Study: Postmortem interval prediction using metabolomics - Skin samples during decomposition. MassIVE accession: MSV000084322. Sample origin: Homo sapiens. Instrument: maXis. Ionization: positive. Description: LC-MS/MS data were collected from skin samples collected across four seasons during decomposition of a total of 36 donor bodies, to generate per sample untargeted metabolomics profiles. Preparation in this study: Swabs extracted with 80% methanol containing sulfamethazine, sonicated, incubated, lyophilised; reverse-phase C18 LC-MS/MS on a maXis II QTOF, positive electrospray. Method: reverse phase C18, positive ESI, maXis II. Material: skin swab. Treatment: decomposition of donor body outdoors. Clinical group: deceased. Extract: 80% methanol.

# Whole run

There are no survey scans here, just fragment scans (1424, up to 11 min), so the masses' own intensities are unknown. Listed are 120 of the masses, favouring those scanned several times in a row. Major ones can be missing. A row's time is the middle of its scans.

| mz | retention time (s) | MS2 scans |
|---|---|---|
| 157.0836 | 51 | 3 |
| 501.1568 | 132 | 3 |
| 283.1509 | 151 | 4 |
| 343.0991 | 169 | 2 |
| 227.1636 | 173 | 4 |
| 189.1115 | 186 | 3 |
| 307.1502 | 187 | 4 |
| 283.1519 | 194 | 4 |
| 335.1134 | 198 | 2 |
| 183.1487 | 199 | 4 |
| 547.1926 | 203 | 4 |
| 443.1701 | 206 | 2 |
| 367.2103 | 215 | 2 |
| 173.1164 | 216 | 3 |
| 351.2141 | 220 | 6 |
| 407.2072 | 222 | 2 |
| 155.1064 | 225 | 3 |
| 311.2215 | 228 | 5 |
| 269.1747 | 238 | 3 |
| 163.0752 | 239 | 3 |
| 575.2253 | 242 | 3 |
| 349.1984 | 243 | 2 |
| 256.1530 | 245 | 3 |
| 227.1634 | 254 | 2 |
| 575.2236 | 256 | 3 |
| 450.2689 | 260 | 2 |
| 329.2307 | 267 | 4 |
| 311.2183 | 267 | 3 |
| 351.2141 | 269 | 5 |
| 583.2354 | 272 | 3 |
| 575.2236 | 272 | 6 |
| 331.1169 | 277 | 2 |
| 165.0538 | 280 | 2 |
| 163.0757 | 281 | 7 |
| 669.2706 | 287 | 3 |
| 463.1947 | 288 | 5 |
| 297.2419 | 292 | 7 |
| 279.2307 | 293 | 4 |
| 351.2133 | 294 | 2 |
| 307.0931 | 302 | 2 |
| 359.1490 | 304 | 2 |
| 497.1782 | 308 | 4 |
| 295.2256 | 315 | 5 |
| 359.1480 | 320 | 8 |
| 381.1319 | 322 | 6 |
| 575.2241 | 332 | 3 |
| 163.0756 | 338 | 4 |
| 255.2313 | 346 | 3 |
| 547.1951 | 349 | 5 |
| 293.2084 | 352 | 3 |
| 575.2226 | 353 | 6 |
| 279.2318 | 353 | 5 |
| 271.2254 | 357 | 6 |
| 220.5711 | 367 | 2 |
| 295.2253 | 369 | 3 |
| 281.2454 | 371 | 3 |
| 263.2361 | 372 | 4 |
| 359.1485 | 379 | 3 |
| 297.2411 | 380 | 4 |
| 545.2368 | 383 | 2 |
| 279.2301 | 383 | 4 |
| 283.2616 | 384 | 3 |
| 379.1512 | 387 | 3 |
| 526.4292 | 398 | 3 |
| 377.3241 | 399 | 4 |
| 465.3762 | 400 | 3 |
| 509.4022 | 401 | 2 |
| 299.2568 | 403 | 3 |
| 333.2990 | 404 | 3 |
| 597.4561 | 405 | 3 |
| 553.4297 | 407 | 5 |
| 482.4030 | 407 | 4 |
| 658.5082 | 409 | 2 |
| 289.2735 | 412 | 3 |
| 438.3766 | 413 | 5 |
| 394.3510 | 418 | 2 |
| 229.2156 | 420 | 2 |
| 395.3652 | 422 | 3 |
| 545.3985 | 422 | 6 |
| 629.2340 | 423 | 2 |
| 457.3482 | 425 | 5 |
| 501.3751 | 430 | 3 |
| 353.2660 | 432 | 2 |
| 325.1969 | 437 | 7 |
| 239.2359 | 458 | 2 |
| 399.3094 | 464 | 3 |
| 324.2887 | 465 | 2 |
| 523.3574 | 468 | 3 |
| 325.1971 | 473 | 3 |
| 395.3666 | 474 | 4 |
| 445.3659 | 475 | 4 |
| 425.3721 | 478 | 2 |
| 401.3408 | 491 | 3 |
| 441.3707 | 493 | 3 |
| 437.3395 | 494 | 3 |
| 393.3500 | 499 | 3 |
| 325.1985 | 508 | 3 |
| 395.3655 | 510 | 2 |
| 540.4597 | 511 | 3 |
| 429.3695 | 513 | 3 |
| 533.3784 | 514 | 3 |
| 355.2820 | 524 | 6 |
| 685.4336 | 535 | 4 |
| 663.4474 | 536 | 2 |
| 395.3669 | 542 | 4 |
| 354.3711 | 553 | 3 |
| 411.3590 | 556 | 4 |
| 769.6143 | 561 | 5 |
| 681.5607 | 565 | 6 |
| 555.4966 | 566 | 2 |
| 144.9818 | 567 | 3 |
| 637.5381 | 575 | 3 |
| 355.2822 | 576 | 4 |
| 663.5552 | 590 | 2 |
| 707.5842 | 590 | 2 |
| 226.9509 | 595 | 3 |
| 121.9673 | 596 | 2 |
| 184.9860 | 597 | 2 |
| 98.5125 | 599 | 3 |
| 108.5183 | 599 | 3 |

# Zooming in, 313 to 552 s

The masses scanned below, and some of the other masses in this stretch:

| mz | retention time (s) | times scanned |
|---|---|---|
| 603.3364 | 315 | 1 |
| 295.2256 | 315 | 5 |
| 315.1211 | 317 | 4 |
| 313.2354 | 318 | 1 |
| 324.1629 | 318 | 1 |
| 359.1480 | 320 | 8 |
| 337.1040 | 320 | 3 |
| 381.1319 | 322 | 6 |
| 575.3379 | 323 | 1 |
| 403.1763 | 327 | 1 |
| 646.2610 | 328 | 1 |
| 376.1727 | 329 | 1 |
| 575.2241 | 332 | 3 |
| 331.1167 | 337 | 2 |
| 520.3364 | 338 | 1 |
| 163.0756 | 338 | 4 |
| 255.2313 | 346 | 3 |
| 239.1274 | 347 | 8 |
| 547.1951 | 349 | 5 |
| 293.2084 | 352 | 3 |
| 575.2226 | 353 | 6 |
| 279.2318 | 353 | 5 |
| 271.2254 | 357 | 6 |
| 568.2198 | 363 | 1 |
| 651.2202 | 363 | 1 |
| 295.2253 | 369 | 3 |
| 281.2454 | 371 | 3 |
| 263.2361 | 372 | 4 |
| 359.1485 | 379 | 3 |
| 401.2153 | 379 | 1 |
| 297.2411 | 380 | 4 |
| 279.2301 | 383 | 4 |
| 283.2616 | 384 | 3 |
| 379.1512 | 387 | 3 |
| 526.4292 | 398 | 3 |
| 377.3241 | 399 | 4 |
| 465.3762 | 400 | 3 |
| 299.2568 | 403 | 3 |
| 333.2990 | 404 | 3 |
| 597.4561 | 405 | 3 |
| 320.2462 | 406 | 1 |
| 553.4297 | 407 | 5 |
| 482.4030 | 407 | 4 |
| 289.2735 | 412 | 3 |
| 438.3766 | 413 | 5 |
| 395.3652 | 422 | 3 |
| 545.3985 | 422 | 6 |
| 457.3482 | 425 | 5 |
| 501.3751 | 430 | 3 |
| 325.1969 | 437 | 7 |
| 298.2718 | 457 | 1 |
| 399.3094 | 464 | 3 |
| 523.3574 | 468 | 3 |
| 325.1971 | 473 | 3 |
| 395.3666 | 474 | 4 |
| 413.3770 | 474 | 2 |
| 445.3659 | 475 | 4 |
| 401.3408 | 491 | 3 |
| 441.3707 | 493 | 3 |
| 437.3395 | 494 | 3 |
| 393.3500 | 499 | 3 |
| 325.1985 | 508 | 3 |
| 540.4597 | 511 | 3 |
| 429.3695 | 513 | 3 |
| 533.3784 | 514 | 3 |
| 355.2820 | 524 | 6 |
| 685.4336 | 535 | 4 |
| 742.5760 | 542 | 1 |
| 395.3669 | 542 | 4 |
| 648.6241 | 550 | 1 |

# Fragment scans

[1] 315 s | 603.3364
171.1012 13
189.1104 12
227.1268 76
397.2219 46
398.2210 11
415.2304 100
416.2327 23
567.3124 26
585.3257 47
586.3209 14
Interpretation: Tentative composition C30H51O12+.
Peaks: 171.1012: C9H15O3+ | 189.1104: C9H17O4+ | 227.1268: C12H19O4+ | 397.2219: C21H33O7+ | 415.2304: C21H35O8+ | 567.3124: C30H47O10+ | 585.3257: C30H49O11+

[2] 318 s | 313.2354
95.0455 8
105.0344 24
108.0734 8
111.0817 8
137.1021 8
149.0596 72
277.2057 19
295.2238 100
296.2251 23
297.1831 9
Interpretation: The ion is C18H33O4+. This scan alone may not settle the call. Confidence 0.97.
Peaks: 105.0344: C7H5O+ | 111.0817: C7H11O+ | 149.0596: C9H9O2+ | 295.2238: C18H31O3+

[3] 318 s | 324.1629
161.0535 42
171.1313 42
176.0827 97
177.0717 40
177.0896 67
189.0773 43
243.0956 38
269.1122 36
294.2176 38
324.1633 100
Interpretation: Unassigned.

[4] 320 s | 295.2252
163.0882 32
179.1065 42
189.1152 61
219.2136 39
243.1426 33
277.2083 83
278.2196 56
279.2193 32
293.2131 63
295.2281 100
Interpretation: The ion is C18H31O3+. This scan alone may not settle the call. Much of the strong signal is not assigned to this ion.

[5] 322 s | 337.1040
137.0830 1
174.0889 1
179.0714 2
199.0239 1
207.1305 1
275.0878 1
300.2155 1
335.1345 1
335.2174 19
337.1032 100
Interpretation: Tentative composition C18H18NaO5+. Another ion of the same compound would help confirm this.

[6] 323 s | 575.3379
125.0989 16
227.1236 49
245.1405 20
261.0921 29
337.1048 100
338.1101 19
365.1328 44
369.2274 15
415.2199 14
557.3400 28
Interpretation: Not annotated.

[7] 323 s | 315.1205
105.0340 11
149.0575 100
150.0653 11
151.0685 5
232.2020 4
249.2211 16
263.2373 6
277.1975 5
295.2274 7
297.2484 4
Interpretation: The ion is C18H19O5+. This scan alone may not settle the call. Much of the strong signal is not assigned to this ion.

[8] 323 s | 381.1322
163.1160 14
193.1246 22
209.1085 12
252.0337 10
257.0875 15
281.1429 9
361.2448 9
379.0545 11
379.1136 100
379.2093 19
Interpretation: The ion is C20H22NaO6+. Another ion of the same compound would help confirm this.

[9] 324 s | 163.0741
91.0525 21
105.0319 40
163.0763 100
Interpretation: The ion is C10H11O2+. This scan alone may not settle the call. Confidence 0.95.
Peaks: 105.0319: C7H5O+ | 163.0763: precursor
Structure candidates for C10H10O2 [M+H]+, most likely first: Allyl benzoate, C=CCOC(=O)c1ccccc1, p=22% | Benzoylacetone, CC(=O)CC(=O)c1ccccc1, p=15% | none of these, p=63%

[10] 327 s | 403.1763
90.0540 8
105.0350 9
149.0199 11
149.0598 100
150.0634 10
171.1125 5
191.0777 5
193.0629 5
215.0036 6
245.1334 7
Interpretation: Tentative composition C22H27O7+. This scan alone may not settle the call. Confidence 0.72.
Peaks: 105.0350: C7H5O+ | 149.0598: C9H9O2+ | 193.0629: C14H9O+ | 245.1334: C19H17+
Structure candidates for C22H26O7 [M+H]+, most likely first: 2-[2-[2-(2-benzoyloxyethoxy)ethoxy]ethoxy]ethyl benzoate, O=C(OCCOCCOCCOCCOC(=O)c1ccccc1)c1ccccc1, p=31% | none of these, p=69%

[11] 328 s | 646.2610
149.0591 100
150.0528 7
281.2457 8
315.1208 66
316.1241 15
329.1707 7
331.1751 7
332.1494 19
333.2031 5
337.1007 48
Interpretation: [2M+NH4]+ of C18H18O5; best candidate, uncertain: Diethylene glycol dibenzoate, O=C(OCCOCCOC(=O)c1ccccc1)c1ccccc1. Another ion of the same compound would help confirm this. Confidence 0.51.
Peaks: 149.0591: C9H9O2+ | 315.1208: C18H19O5+ | 331.1751: C16H27O7+ | 332.1494: C18H22NO5+ | 333.2031: C20H29O4+

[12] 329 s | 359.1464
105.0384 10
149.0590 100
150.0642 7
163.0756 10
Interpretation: [M+H]+ of C20H22O6, probably Triethylene glycol dibenzoate, O=C(OCCOCCOCCOC(=O)c1ccccc1)c1ccccc1. This scan alone may not settle the call. Confidence 0.77.
Peaks: 149.0590: C9H9O2+ | 163.0756: C10H11O2+
Structure candidates for C20H22O6 [M+H]+, most likely first: Triethylene glycol dibenzoate, O=C(OCCOCCOCCOC(=O)c1ccccc1)c1ccccc1, p=77% | none of these, p=23%

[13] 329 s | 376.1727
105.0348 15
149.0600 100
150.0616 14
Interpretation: [M+NH4]+ of C20H22O6, probably Triethylene glycol dibenzoate, O=C(OCCOCCOCCOC(=O)c1ccccc1)c1ccccc1. This scan alone may not settle the call. Confidence 0.90.
Peaks: 105.0348: C7H5O+ benzoyl | 149.0600: C9H9O2+
Structure candidates for C20H22O6 [M+NH4]+, most likely first: Triethylene glycol dibenzoate, O=C(OCCOCCOCCOC(=O)c1ccccc1)c1ccccc1, p=90% | none of these, p=10%

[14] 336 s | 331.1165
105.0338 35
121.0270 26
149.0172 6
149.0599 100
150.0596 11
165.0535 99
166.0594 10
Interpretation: Likely formula C18H18O6 ([M+H]+, ion C18H19O6+). Confidence 0.97.
Peaks: 105.0338: C7H5O+ | 121.0270: C7H5O2+ | 149.0599: C9H9O2+ | 165.0535: C9H9O3+
Structure candidates for C18H18O6 [M+H]+, most likely first: O=C(OCCOCCOC(=O)c1ccc(O)cc1)c1ccccc1 (in silico), p=8% | O=C(OCCOCCOC(=O)c1ccccc1O)c1ccccc1 (in silico), p=5% | none of these, p=87%

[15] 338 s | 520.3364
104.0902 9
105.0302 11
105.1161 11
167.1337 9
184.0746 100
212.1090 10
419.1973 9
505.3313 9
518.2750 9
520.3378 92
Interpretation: [M+H]+ of LPC 18:2, C26H50NO7P (rule-based lipid annotation). The chain is known only by its carbons and double bonds.
Peaks: 212.1090: C14H14NO+ | 520.3378: precursor

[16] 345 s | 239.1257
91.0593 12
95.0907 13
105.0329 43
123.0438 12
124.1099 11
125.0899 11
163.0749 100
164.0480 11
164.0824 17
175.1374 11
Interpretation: Likely formula C13H18O4 ([M+H]+, ion C13H19O4+). Confidence 0.94. Class: Benzene and substituted derivatives.
Peaks: 105.0329: C7H5O+ | 123.0438: C7H7O2+ | 163.0749: C10H11O2+
Structure candidates for C13H18O4 [M+H]+, most likely first: 1-(2-hydroxypropoxy)propan-2-yl benzoate, CC(O)COCC(C)OC(=O)c1ccccc1, p=19% | 1-(1-hydroxypropan-2-yloxy)propan-2-yl benzoate, CC(CO)OCC(C)OC(=O)c1ccccc1, p=9% | 2-(2-hydroxypropoxy)propyl benzoate, CC(O)COC(C)COC(=O)c1ccccc1, p=8% | 3-(3-hydroxypropoxy)propyl benzoate, O=C(OCCCOCCCO)c1ccccc1, p=6% | 2-(1-hydroxypropan-2-yloxy)propyl benzoate, CC(CO)OC(C)COC(=O)c1ccccc1, p=4% | none of these, p=54%

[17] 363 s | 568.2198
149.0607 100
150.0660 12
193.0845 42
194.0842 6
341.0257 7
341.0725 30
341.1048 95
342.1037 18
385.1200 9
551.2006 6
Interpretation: The ion is C30H34NO10+. Confidence 0.96.
Peaks: 149.0607: C9H9O2+ | 193.0845: C11H13O3+ | 341.0257: C17H9O8+

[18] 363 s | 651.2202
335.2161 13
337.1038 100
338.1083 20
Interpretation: The ion is C36H36NaO10+. Confidence 0.98.

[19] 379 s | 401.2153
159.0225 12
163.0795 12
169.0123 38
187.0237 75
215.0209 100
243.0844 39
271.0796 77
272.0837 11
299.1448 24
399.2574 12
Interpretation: Likely formula C20H32O8 ([M+H]+, ion C20H33O8+). Confidence 0.94.
Peaks: 169.0123: C7H5O5+ | 187.0237: C7H7O6+ | 215.0209: C8H7O7+ | 243.0844: C11H15O6+ | 271.0796: C12H15O7+

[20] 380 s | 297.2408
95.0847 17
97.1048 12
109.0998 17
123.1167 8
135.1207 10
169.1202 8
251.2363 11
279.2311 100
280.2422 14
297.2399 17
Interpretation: The ion is C18H33O3+. Confidence 0.99.
Peaks: 95.0847: C7H11+ | 109.0998: C8H13+ | 123.1167: C9H15+ | 251.2363: C17H31O+ | 279.2311: C18H31O2+ | 297.2399: precursor

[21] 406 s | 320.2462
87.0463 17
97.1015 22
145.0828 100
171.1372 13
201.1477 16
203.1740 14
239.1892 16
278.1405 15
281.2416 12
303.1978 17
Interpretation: By mass alone: 97.1015 C7H13+.

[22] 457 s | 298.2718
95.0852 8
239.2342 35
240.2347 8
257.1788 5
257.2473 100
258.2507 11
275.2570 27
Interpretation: The ion is C18H36NO2+. Confidence 0.95.
Peaks: 95.0852: C7H11+ | 257.2473: C16H33O2+

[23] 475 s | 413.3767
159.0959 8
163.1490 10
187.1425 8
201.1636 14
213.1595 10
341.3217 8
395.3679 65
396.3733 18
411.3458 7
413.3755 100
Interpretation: The ion is C29H49O+. Confidence 0.97.
Peaks: 163.1490: C12H19+ | 201.1636: C15H21+ | 341.3217: C25H41+ | 395.3679: C29H47+ | 413.3755: precursor
Structure candidates for C29H48O [M+H]+, most likely first: 4,4-dimethyl-8,14-cholestadien-3beta-ol, CC(C)CCCC(C)C1CC=C2C3=C(CCC21C)C1(C)CCC(O)C(C)(C)C1CC3, p=15% | CC(C)CCCC(C)C1CCC2(C)C3=CCC4C(C)C(O)CCC4(C)C3=CCC12C, p=6% | CC(C)CCCC(C)C1CCC2C3=CCC4C(C)(CCC(O)C4(C)C)C3=CCC21C, p=5% | none of these, p=74%

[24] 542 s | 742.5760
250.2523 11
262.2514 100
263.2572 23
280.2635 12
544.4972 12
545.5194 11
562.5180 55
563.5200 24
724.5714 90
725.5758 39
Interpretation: Likely formula C42H79NO9 ([M+H]+, ion C42H80NO9+). Confidence 0.96.
Peaks: 250.2523: C17H32N+ | 262.2514: C18H32N+ | 280.2635: C18H34NO+ | 544.4972: C32H66NO5+ | 545.5194: C33H69O5+ | 562.5180: C36H68NO3+ | 724.5714: C42H78NO8+

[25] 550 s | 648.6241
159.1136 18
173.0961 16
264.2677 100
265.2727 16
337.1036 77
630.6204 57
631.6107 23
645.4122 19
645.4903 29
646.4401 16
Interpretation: Lipid: Cer 18:1;O2/24:1 (C42H81NO3, [M+H]+).
Peaks: 173.0961: C12H13O+ | 264.2677: C18H34N+ | 630.6204: C42H80NO2+

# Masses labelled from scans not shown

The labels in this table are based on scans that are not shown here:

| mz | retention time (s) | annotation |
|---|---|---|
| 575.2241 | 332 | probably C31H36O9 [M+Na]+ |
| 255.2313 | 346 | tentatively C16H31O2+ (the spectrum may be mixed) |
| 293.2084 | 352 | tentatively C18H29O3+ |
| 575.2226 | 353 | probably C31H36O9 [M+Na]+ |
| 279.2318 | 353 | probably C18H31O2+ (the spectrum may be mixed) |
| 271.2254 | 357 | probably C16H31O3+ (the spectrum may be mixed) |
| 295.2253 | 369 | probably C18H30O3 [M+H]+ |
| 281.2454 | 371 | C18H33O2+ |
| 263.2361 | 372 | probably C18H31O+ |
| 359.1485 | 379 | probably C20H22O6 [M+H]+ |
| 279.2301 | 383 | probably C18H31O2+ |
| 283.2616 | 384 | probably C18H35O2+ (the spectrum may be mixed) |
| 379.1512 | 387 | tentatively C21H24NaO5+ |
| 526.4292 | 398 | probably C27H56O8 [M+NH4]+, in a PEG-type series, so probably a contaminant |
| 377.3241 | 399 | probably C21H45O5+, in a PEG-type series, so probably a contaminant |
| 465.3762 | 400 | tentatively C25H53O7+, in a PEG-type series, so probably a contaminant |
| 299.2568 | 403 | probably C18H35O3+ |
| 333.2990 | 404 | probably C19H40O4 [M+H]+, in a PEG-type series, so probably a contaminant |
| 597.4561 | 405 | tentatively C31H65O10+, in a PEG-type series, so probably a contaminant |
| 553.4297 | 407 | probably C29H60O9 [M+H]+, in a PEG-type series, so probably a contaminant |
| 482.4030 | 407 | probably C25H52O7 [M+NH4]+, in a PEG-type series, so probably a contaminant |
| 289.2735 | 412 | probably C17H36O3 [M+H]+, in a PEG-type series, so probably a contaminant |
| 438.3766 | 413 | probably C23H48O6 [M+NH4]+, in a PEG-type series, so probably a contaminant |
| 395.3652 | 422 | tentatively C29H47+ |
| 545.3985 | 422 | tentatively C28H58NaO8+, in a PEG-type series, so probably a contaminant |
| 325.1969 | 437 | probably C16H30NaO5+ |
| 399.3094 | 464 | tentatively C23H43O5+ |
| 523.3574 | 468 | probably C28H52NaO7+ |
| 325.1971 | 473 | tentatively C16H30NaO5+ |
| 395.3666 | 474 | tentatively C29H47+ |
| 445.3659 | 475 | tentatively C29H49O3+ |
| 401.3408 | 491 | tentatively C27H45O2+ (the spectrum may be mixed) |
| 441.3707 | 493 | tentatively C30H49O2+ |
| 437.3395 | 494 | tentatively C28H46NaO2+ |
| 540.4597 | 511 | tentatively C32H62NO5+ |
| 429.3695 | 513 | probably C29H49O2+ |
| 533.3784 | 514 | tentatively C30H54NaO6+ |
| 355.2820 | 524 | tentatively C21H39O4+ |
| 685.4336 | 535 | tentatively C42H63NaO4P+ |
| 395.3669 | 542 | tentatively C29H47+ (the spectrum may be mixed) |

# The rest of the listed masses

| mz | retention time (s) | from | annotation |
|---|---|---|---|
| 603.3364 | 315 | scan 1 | tentatively C30H51O12+ |
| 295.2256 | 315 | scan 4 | probably C18H31O3+ (the spectrum may be mixed) |
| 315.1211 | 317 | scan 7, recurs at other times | probably C18H19O5+ (the spectrum may be mixed) (perhaps background, or a peak's tail) |
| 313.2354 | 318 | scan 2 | probably C18H33O4+ |
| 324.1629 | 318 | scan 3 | not assigned |
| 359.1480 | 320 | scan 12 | likely Triethylene glycol dibenzoate, C20H22O6 [M+H]+, usually a lab contaminant |
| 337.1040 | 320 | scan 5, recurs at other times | tentatively C18H18NaO5+ (perhaps background, or a peak's tail) |
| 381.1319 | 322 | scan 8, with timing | probably [M+Na]+ of the molecule that gives 359.1480 (likely Triethylene glycol dibenzoate), usually a lab contaminant |
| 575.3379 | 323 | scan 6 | not assigned |
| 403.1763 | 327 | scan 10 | tentatively C22H27O7+ |
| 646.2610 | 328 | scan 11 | tentatively Diethylene glycol dibenzoate, C18H18O5 [2M+NH4]+, usually a lab contaminant |
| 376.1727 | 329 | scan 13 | likely Triethylene glycol dibenzoate, C20H22O6 [M+NH4]+, usually a lab contaminant |
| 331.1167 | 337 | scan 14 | probably C18H18O6 [M+H]+ |
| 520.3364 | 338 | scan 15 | LPC 18:2, C26H50NO7P [M+H]+ |
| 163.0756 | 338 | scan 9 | probably C10H11O2+ |
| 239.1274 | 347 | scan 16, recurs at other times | probably C13H18O4 [M+H]+ (perhaps background, or a peak's tail) |
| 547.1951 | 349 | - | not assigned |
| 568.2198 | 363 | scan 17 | C30H34NO10+ |
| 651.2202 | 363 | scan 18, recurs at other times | C36H36NaO10+ (perhaps background, or a peak's tail) |
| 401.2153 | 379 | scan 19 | probably C20H32O8 [M+H]+ |
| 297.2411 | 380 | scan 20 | C18H33O3+ |
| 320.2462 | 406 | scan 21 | not assigned |
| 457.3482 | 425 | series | likely an ethoxylated polymer, one of a series 44.026 Da apart in neutral mass |
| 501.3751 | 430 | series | likely an ethoxylated polymer, one of a series 44.026 Da apart in neutral mass |
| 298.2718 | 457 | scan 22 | C18H36NO2+ |
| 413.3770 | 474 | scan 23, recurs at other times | C29H49O+ (perhaps background, or a peak's tail) |
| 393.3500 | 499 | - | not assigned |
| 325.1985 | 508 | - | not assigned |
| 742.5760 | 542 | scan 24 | probably C42H79NO9 [M+H]+ |
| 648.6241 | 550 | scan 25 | Cer 18:1;O2/24:1, C42H81NO3 [M+H]+ |

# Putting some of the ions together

- At 320 s, 2 masses probably come from one molecule, likely Triethylene glycol dibenzoate (C20H22O6), usually a lab contaminant: 359.1480 [M+H]+ and 381.1319 [M+Na]+.